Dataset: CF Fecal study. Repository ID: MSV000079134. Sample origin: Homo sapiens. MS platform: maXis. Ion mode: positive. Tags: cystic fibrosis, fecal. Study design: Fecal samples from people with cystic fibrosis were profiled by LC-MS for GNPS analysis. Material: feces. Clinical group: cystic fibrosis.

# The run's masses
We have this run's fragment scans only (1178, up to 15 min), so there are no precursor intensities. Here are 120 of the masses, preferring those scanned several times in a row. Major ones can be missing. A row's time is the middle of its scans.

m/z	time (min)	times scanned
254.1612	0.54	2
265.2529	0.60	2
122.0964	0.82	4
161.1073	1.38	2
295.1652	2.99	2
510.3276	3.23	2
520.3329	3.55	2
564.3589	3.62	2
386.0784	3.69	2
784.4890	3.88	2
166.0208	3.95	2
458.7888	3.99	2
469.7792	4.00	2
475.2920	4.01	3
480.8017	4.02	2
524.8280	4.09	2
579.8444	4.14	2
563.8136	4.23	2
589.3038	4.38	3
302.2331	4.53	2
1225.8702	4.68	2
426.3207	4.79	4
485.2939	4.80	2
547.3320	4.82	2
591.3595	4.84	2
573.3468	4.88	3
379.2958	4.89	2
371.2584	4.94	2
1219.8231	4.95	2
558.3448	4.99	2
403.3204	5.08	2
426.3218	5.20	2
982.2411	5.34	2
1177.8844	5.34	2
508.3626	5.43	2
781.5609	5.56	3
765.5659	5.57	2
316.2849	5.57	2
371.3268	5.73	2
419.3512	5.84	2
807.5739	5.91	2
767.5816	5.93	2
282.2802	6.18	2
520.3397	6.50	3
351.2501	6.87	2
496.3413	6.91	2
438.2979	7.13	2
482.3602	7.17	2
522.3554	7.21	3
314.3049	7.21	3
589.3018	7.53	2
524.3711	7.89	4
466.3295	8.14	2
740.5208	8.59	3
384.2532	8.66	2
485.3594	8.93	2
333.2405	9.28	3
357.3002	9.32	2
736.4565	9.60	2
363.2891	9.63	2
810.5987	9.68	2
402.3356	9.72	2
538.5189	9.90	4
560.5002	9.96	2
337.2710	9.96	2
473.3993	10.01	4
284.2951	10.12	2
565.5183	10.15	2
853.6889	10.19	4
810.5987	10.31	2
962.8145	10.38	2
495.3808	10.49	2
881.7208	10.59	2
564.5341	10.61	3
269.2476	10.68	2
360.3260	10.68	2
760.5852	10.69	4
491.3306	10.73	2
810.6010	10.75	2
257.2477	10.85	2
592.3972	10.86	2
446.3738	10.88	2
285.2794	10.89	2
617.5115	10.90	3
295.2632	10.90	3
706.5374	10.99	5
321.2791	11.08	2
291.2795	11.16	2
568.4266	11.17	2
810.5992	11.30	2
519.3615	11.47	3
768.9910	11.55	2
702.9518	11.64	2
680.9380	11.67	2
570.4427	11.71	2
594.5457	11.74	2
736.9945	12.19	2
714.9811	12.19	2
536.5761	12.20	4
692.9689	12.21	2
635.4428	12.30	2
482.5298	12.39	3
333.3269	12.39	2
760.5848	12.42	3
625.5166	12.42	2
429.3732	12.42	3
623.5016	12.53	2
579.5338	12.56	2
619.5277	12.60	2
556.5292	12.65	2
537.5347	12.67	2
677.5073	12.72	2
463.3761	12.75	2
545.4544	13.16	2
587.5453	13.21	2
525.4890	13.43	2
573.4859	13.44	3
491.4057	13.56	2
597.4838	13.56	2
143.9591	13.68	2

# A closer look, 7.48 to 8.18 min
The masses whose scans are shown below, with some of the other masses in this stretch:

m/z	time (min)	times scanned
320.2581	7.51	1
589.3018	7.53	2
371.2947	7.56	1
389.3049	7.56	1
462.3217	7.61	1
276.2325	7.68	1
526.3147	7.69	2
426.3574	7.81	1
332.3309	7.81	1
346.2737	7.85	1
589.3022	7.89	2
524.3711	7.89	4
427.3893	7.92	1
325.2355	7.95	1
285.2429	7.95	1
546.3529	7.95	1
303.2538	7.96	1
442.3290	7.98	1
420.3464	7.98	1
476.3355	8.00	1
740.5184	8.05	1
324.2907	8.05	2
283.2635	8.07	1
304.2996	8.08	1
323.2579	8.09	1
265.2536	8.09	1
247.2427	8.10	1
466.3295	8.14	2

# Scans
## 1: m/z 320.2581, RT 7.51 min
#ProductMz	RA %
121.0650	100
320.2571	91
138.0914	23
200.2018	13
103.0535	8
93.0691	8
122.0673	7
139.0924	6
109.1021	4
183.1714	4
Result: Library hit: CCCCCCCCCCCC(=O)NCCc1ccc(O)cc1; C20H33NO2; [M+H]+. Chain, branch and double-bond positions are not determined.
Annotated peaks:
93.0691 = C7H9+
103.0535 = C8H7+
109.1021 = C8H13+
121.0650 = C8H9O+
138.0914 = C8H12NO+
200.2018 = C12H26NO+
320.2571 = precursor

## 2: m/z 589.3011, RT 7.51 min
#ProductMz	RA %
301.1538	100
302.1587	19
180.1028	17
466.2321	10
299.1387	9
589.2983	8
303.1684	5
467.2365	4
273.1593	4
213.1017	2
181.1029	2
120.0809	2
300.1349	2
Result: C33H41N4O6+; most likely C33H40N4O6 as [M+H]+. No structure assigned. Confidence 0.96.
Annotated peaks:
180.1028 = C10H14NO2+
299.1387 = C17H19N2O3+
301.1538 = C17H21N2O3+
303.1684 = C17H23N2O3+
466.2321 = C26H32N3O5+
589.2983 = precursor

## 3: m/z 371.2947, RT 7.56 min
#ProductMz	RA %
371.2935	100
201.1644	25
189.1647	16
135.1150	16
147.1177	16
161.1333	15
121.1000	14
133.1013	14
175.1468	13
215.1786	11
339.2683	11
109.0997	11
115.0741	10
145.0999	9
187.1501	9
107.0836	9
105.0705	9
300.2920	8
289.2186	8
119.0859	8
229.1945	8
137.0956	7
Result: Likely Methyl Deoxycholate, COC(=O)CCC(C)C1CCC2C3CCC4CC(O)CCC4(C)C3CC(O)C12C or a close isomer (C25H42O4, [M+H-2H2O]+).

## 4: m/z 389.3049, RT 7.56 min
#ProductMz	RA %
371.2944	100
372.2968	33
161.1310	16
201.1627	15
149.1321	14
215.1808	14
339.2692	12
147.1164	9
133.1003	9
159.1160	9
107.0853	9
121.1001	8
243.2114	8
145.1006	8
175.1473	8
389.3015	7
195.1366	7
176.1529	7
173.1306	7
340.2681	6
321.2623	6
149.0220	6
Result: Elutes with scan 3, and the two masses fit one molecule, C25H42O4, as [M+H-2H2O]+ there and [M+H-H2O]+ here. That would make the ion C25H41O3+.
Ranked candidates for C25H42O4 [M+H-H2O]+:
0.23 Methyl Deoxycholate, COC(=O)CCC(C)C1CCC2C3CCC4CC(O)CCC4(C)C3CC(O)C12C
0.03 COC1CCC2(C)C(CCC3C2CC(O)C2(C)C(C(C)CCC(=O)O)CCC32)C1
0.74 other
Annotated peaks:
107.0853 = C8H11+
121.1001 = C9H13+
133.1003 = C10H13+
145.1006 = C11H13+
147.1164 = C11H15+
149.1321 = C11H17+
159.1160 = C12H15+
175.1473 = C13H19+
195.1366 = C12H19O2+
201.1627 = C15H21+
243.2114 = C18H27+
339.2692 = C24H35O+
371.2944 = C25H39O2+
389.3015 = precursor

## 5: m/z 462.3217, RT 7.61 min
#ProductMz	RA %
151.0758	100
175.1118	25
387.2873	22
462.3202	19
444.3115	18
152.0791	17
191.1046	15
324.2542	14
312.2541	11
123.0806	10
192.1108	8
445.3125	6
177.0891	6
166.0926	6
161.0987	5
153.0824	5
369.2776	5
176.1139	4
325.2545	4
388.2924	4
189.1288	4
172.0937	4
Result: C27H44NO5+; most likely C27H43NO5 as [M+H]+. No structure assigned. Confidence 0.96.
Ranked candidates for C27H43NO5 [M+H]+:
0.20 Cc1c(O)cc2c(c1C)OC(C)(CCCC(C)CCCC(C)CCC(=O)NCC(=O)O)CC2 (in silico)
0.80 other
Annotated peaks:
123.0806 = C8H11O+
151.0758 = C9H11O2+
175.1118 = C12H15O+
312.2541 = C18H34NO3+
324.2542 = C19H34NO3+
369.2776 = C25H37O2+
387.2873 = C25H39O3+
444.3115 = C27H42NO4+
462.3202 = precursor

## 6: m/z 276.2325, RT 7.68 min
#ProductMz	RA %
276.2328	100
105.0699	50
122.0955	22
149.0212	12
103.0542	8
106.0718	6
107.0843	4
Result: Tentatively phenylethylamide 275, CCCCCCCCCC(=O)NCCc1ccccc1 (C18H29NO, [M+H]+). Confidence 0.57.
Ranked candidates for C18H29NO [M+H]+:
0.57 phenylethylamide 275, CCCCCCCCCC(=O)NCCc1ccccc1
0.43 other
Annotated peaks:
103.0542 = C8H7+
105.0699 = C8H9+
122.0955 = C8H12N+
276.2328 = precursor

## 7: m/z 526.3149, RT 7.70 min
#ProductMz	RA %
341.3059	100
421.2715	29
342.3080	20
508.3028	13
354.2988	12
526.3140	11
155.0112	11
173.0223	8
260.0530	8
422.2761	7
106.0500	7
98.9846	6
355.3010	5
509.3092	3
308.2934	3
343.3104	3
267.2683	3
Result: Likely the lipid LPS 18:0 (C24H48NO9P, [M+H]+). Confidence 0.75.
Annotated peaks:
98.9846 = H4O4P+
106.0500 = C3H8NO3+
155.0112 = C3H8O5P+
260.0530 = C6H15NO8P+
341.3059 = C21H41O3+
354.2988 = C21H40NO3+
421.2715 = C21H42O6P+
508.3028 = C24H47NO8P+
526.3140 = precursor

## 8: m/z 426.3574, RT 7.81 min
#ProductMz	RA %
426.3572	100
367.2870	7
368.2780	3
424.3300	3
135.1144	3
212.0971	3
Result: Ion formula probably C25H48NO4+.

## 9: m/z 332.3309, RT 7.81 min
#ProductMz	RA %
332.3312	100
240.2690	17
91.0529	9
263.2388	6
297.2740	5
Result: Likely Benzyl-dimethyl-tetradecylammonium, CCCCCCCCCCCCCC[N+](C)(C)Cc1ccccc1 or a close isomer (C23H42N, [M]+).

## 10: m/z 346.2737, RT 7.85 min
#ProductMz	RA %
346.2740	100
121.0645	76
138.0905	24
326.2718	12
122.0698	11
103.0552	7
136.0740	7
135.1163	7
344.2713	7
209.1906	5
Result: Ion formula C22H36NO2+; adduct and structure open. Confidence 0.99.
Annotated peaks:
121.0645 = C8H9O+
135.1163 = C10H15+
138.0905 = C8H12NO+
209.1906 = C14H25O+

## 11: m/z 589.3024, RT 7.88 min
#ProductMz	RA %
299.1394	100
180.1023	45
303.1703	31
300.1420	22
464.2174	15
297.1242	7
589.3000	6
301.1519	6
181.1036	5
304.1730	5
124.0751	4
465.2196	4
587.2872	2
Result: Tentatively C=CC1=C(C)C(Cc2[nH]c(Cc3[nH]c(C=C4NC(=O)C(C)=C4CC)c(C)c3CCC(=O)O)c(CCC(=O)O)c2C)NC1=O or a related isomer (C33H40N4O6, [M+H]+). Confidence 0.51. Likely class: Tetrapyrroles and derivatives.
Annotated peaks:
124.0751 = C7H10NO+
180.1023 = C10H14NO2+
297.1242 = C17H17N2O3+
299.1394 = C17H19N2O3+
303.1703 = C17H23N2O3+
464.2174 = C26H30N3O5+
589.3000 = precursor

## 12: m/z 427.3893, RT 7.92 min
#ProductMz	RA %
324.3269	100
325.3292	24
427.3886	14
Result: Tentatively carboxymethyl-dimethyl-[3-(octadecanoylamino)propyl]azanium, CCCCCCCCCCCCCCCCCC(=O)NCCC[N+](C)(C)CC(=O)[O-] or a related isomer (C25H50N2O3, [M+H]+). Confidence 0.69.
Annotated peaks:
324.3269 = C21H42NO+
427.3886 = precursor

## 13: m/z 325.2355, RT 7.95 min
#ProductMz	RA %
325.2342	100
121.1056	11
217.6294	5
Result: Ion formula C17H34NaO4+; adduct and structure open. This ion alone may not settle the call.

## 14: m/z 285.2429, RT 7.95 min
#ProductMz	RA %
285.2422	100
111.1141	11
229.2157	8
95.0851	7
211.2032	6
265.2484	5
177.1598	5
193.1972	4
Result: Ion formula probably C17H33O3+.

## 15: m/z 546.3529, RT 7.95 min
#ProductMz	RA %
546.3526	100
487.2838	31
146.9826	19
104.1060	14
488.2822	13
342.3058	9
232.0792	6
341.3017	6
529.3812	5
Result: Ion formula C26H54NNaO7P+; adduct and structure open. This scan alone may not settle the call.

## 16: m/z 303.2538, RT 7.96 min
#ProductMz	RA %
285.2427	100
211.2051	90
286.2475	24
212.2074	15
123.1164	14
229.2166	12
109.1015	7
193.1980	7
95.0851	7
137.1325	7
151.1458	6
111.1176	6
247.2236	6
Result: Lipid MG 14:0 (C17H34O4, [M+H]+), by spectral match.
Annotated peaks:
95.0851 = C7H11+
109.1015 = C8H13+
111.1176 = C8H15+
123.1164 = C9H15+
137.1325 = C10H17+
211.2051 = C14H27O+
229.2166 = C14H29O2+
285.2427 = C17H33O3+

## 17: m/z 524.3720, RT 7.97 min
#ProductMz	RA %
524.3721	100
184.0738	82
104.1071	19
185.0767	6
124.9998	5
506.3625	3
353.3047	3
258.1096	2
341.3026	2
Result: LPC 18:0, C26H54NO7P, [M+H]+; lysophosphatidylcholine by its class-specific fragments.
Annotated peaks:
104.1071 = C5H14NO+
124.9998 = C2H6O4P+
184.0738 = C5H15NO4P+
506.3625 = C26H53NO6P+
524.3721 = precursor

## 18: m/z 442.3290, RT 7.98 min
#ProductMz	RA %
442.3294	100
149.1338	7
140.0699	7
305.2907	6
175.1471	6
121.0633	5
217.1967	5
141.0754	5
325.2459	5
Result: Ion formula C26H45NNaO3+; adduct and structure open. This ion alone may not settle the call.

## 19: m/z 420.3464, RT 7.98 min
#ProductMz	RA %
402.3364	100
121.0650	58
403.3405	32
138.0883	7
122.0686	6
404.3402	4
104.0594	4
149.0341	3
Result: Tentatively 12-hydroxy-N-[2-(4-hydroxyphenyl)ethyl]octadecanamide, CCCCCCC(O)CCCCCCCCCCC(=O)NCCc1ccc(O)cc1 or a related isomer (C26H45NO3, [M+H]+). Confidence 0.52.
Ranked candidates for C26H45NO3 [M+H]+:
0.26 12-hydroxy-N-[2-(4-hydroxyphenyl)ethyl]octadecanamide, CCCCCCC(O)CCCCCCCCCCC(=O)NCCc1ccc(O)cc1
0.74 other
Annotated peaks:
121.0650 = C8H9O+
402.3364 = C26H44NO2+

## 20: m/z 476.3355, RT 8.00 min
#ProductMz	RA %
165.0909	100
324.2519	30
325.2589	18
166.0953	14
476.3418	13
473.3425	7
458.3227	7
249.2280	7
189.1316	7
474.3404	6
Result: C28H46NO5+; most likely C28H45NO5 as [M+H]+. No structure assigned. Confidence 0.90.
Ranked candidates for C28H45NO5 [M+H]+:
0.18 Cc1c(C)c2c(c(C)c1O)CCC(C)(CCCC(C)CCCC(C)CCC(=O)NCC(=O)O)O2 (in silico)
0.82 other
Annotated peaks:
165.0909 = C10H13O2+
324.2519 = C19H34NO3+
476.3418 = precursor

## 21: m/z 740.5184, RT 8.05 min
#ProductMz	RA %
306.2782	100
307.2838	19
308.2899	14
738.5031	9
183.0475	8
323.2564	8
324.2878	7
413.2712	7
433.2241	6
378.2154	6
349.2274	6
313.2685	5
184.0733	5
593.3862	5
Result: Tentatively LNAPE 18:2/N-18:2, CCCCCC=CCC=CCCCCCCCC(=O)NCCOP(=O)(O)OCC(O)COC(=O)CCCCCCCC=CCC=CCCCCC or a related isomer (C41H74NO8P, [M+H]+). Confidence 0.58.
Annotated peaks:
184.0733 = C5H15NO4P+
306.2782 = C20H36NO+
323.2564 = C20H35O3+
324.2878 = C20H38NO2+

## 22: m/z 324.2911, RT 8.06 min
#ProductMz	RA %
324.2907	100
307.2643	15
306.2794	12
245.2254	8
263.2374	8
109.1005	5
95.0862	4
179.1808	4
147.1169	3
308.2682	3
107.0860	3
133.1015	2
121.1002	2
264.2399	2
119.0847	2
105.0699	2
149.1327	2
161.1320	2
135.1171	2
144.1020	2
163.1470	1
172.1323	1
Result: C20H38NO2+; most likely C20H37NO2 as [M+H]+. No structure assigned. Confidence 0.94.
Annotated peaks:
95.0862 = C7H11+
105.0699 = C8H9+
107.0860 = C8H11+
109.1005 = C8H13+
119.0847 = C9H11+
121.1002 = C9H13+
133.1015 = C10H13+
135.1171 = C10H15+
144.1020 = C7H14NO2+
147.1169 = C11H15+
149.1327 = C11H17+
161.1320 = C12H17+
163.1470 = C12H19+
172.1323 = C9H18NO2+
245.2254 = C18H29+
263.2374 = C18H31O+
306.2794 = C20H36NO+
307.2643 = C20H35O2+
324.2907 = precursor

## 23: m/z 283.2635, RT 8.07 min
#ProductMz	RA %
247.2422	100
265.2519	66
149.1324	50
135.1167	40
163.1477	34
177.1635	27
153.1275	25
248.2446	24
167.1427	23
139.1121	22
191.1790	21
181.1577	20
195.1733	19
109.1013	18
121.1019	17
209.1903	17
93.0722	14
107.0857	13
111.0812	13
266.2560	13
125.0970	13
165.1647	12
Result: Ion formula C18H35O2+; adduct and structure open. Confidence 1.00.
Annotated peaks:
107.0857 = C8H11+
109.1013 = C8H13+
111.0812 = C7H11O+
121.1019 = C9H13+
125.0970 = C8H13O+
135.1167 = C10H15+
139.1121 = C9H15O+
149.1324 = C11H17+
153.1275 = C10H17O+
165.1647 = C12H21+
167.1427 = C11H19O+
181.1577 = C12H21O+
195.1733 = C13H23O+
209.1903 = C14H25O+
247.2422 = C18H31+
265.2519 = C18H33O+

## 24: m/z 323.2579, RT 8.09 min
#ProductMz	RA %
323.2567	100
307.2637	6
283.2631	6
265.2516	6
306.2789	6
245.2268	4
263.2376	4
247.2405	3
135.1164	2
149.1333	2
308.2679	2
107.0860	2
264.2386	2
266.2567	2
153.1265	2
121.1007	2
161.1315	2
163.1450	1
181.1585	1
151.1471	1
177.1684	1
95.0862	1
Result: Ion formula C20H35O3+; adduct and structure open. This scan alone may not settle the call. Confidence 0.91.
Annotated peaks:
95.0862 = C7H11+
107.0860 = C8H11+
121.1007 = C9H13+
135.1164 = C10H15+
149.1333 = C11H17+
151.1471 = C11H19+
153.1265 = C10H17O+
161.1315 = C12H17+
181.1585 = C12H21O+
245.2268 = C18H29+
247.2405 = C18H31+
263.2376 = C18H31O+
265.2516 = C18H33O+
323.2567 = precursor

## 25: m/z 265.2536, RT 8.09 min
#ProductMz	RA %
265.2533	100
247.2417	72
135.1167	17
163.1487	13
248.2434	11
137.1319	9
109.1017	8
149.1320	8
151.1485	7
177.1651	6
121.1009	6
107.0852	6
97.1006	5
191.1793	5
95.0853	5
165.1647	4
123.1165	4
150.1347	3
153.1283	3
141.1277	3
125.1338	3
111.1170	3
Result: Ion formula C18H33O+; adduct and structure open. Confidence 1.00.
Annotated peaks:
95.0853 = C7H11+
97.1006 = C7H13+
107.0852 = C8H11+
109.1017 = C8H13+
121.1009 = C9H13+
123.1165 = C9H15+
135.1167 = C10H15+
137.1319 = C10H17+
141.1277 = C9H17O+
149.1320 = C11H17+
151.1485 = C11H19+
153.1283 = C10H17O+
163.1487 = C12H19+
165.1647 = C12H21+
191.1793 = C14H23+
247.2417 = C18H31+
265.2533 = precursor

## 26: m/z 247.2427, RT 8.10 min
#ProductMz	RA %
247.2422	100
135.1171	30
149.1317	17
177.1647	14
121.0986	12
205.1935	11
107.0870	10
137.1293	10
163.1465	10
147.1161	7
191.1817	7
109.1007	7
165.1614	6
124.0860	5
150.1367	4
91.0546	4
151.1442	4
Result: Ion formula C18H31+; adduct and structure open. This scan alone may not settle the call. Confidence 0.98.
Annotated peaks:
91.0546 = C7H7+
109.1007 = C8H13+
135.1171 = C10H15+
147.1161 = C11H15+
149.1317 = C11H17+
177.1647 = C13H21+
247.2422 = precursor

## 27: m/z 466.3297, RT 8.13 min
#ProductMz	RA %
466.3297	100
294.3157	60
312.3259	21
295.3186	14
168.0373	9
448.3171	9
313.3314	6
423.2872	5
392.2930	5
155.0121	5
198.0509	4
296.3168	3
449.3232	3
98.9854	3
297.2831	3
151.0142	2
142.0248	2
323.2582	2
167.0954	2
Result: C23H49NO6P+; most likely C23H48NO6P as [M+H]+. No structure assigned. Confidence 0.96. Likely class: Glycerophospholipids.
Ranked candidates for C23H48NO6P [M+H]+:
0.09 CCCCCCCCC=CCCCCCCCCNCCOP(=O)(O)OCC(O)CO (in silico)
0.91 other
Annotated peaks:
294.3157 = C20H40N+
312.3259 = C20H42NO+
392.2930 = C20H43NO4P+
423.2872 = C21H44O6P+
448.3171 = C23H47NO5P+
466.3297 = precursor

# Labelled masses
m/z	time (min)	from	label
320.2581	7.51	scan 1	putatively CCCCCCCCCCCC(=O)NCCc1ccc(O)cc1 or an isomer, C20H33NO2 [M+H]+
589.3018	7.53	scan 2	probably C33H40N4O6 [M+H]+
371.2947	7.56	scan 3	likely Methyl Deoxycholate or an isomer, C25H42O4 [M+H-2H2O]+
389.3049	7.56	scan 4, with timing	probably [M+H-H2O]+ of the molecule that gives 371.2947 (likely Methyl Deoxycholate or an isomer)
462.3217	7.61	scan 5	probably C27H43NO5 [M+H]+
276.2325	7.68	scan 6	tentatively phenylethylamide 275, C18H29NO [M+H]+
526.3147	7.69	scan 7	likely LPS 18:0, C24H48NO9P [M+H]+
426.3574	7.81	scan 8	tentatively C25H48NO4+
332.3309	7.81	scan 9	likely Benzyl-dimethyl-tetradecylammonium or an isomer, C23H42N [M]+, usually a lab contaminant
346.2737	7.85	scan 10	C22H36NO2+
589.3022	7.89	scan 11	tentatively C=CC1=C(C)C(Cc2[nH]c(Cc3[nH]c(C=C4NC(=O)C(C)=C4CC)c(C)c3CCC(=O)O)c(CCC(=O)O)c2C)NC1=O or an isomer, C33H40N4O6 [M+H]+
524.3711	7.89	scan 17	LPC 18:0, C26H54NO7P [M+H]+
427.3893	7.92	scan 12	tentatively carboxymethyl-dimethyl-[3-(octadecanoylamino)propyl]azanium or an isomer, C25H50N2O3 [M+H]+, usually a lab contaminant
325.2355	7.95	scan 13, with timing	probably [M+Na]+ of the molecule that gives 303.2538 (putatively MG 14:0)
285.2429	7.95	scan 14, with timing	probably [M+H-H2O]+ of the molecule that gives 303.2538 (putatively MG 14:0)
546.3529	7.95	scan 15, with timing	probably [M+Na]+ of the molecule that gives 524.3711 (LPC 18:0)
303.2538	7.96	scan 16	putatively MG 14:0, C17H34O4 [M+H]+
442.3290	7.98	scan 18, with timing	probably [M+Na]+ of the molecule that gives 420.3464 (C26H45NO3)
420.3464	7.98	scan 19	tentatively 12-hydroxy-N-[2-(4-hydroxyphenyl)ethyl]octadecanamide or an isomer, C26H45NO3 [M+H]+
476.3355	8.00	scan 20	probably C28H45NO5 [M+H]+
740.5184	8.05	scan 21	tentatively LNAPE 18:2/N-18:2 or an isomer, C41H74NO8P [M+H]+
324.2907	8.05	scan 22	probably C20H37NO2 [M+H]+
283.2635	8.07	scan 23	C18H35O2+
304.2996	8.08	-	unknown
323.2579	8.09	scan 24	probably C20H35O3+
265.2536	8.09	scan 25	C18H33O+
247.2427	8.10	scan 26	probably C18H31+
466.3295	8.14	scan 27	probably C23H48NO6P [M+H]+

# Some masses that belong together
- At 7.56 min, 2 masses probably come from one molecule, likely Methyl Deoxycholate or an isomer (C25H42O4): 371.2947 [M+H-2H2O]+ and 389.3049 [M+H-H2O]+.
- At 7.89 min, 2 masses probably come from one molecule, LPC 18:0 (C26H54NO7P): 524.3711 [M+H]+ and 546.3529 [M+Na]+.
- At 7.96 min, 3 masses probably come from one molecule, putatively MG 14:0 (C17H34O4): 303.2538 [M+H]+, 325.2355 [M+Na]+ and 285.2429 [M+H-H2O]+.
- At 7.98 min, 2 masses probably come from one molecule, tentatively 12-hydroxy-N-[2-(4-hydroxyphenyl)ethyl]octadecanamide or an isomer (C26H45NO3): 420.3464 [M+H]+ and 442.3290 [M+Na]+.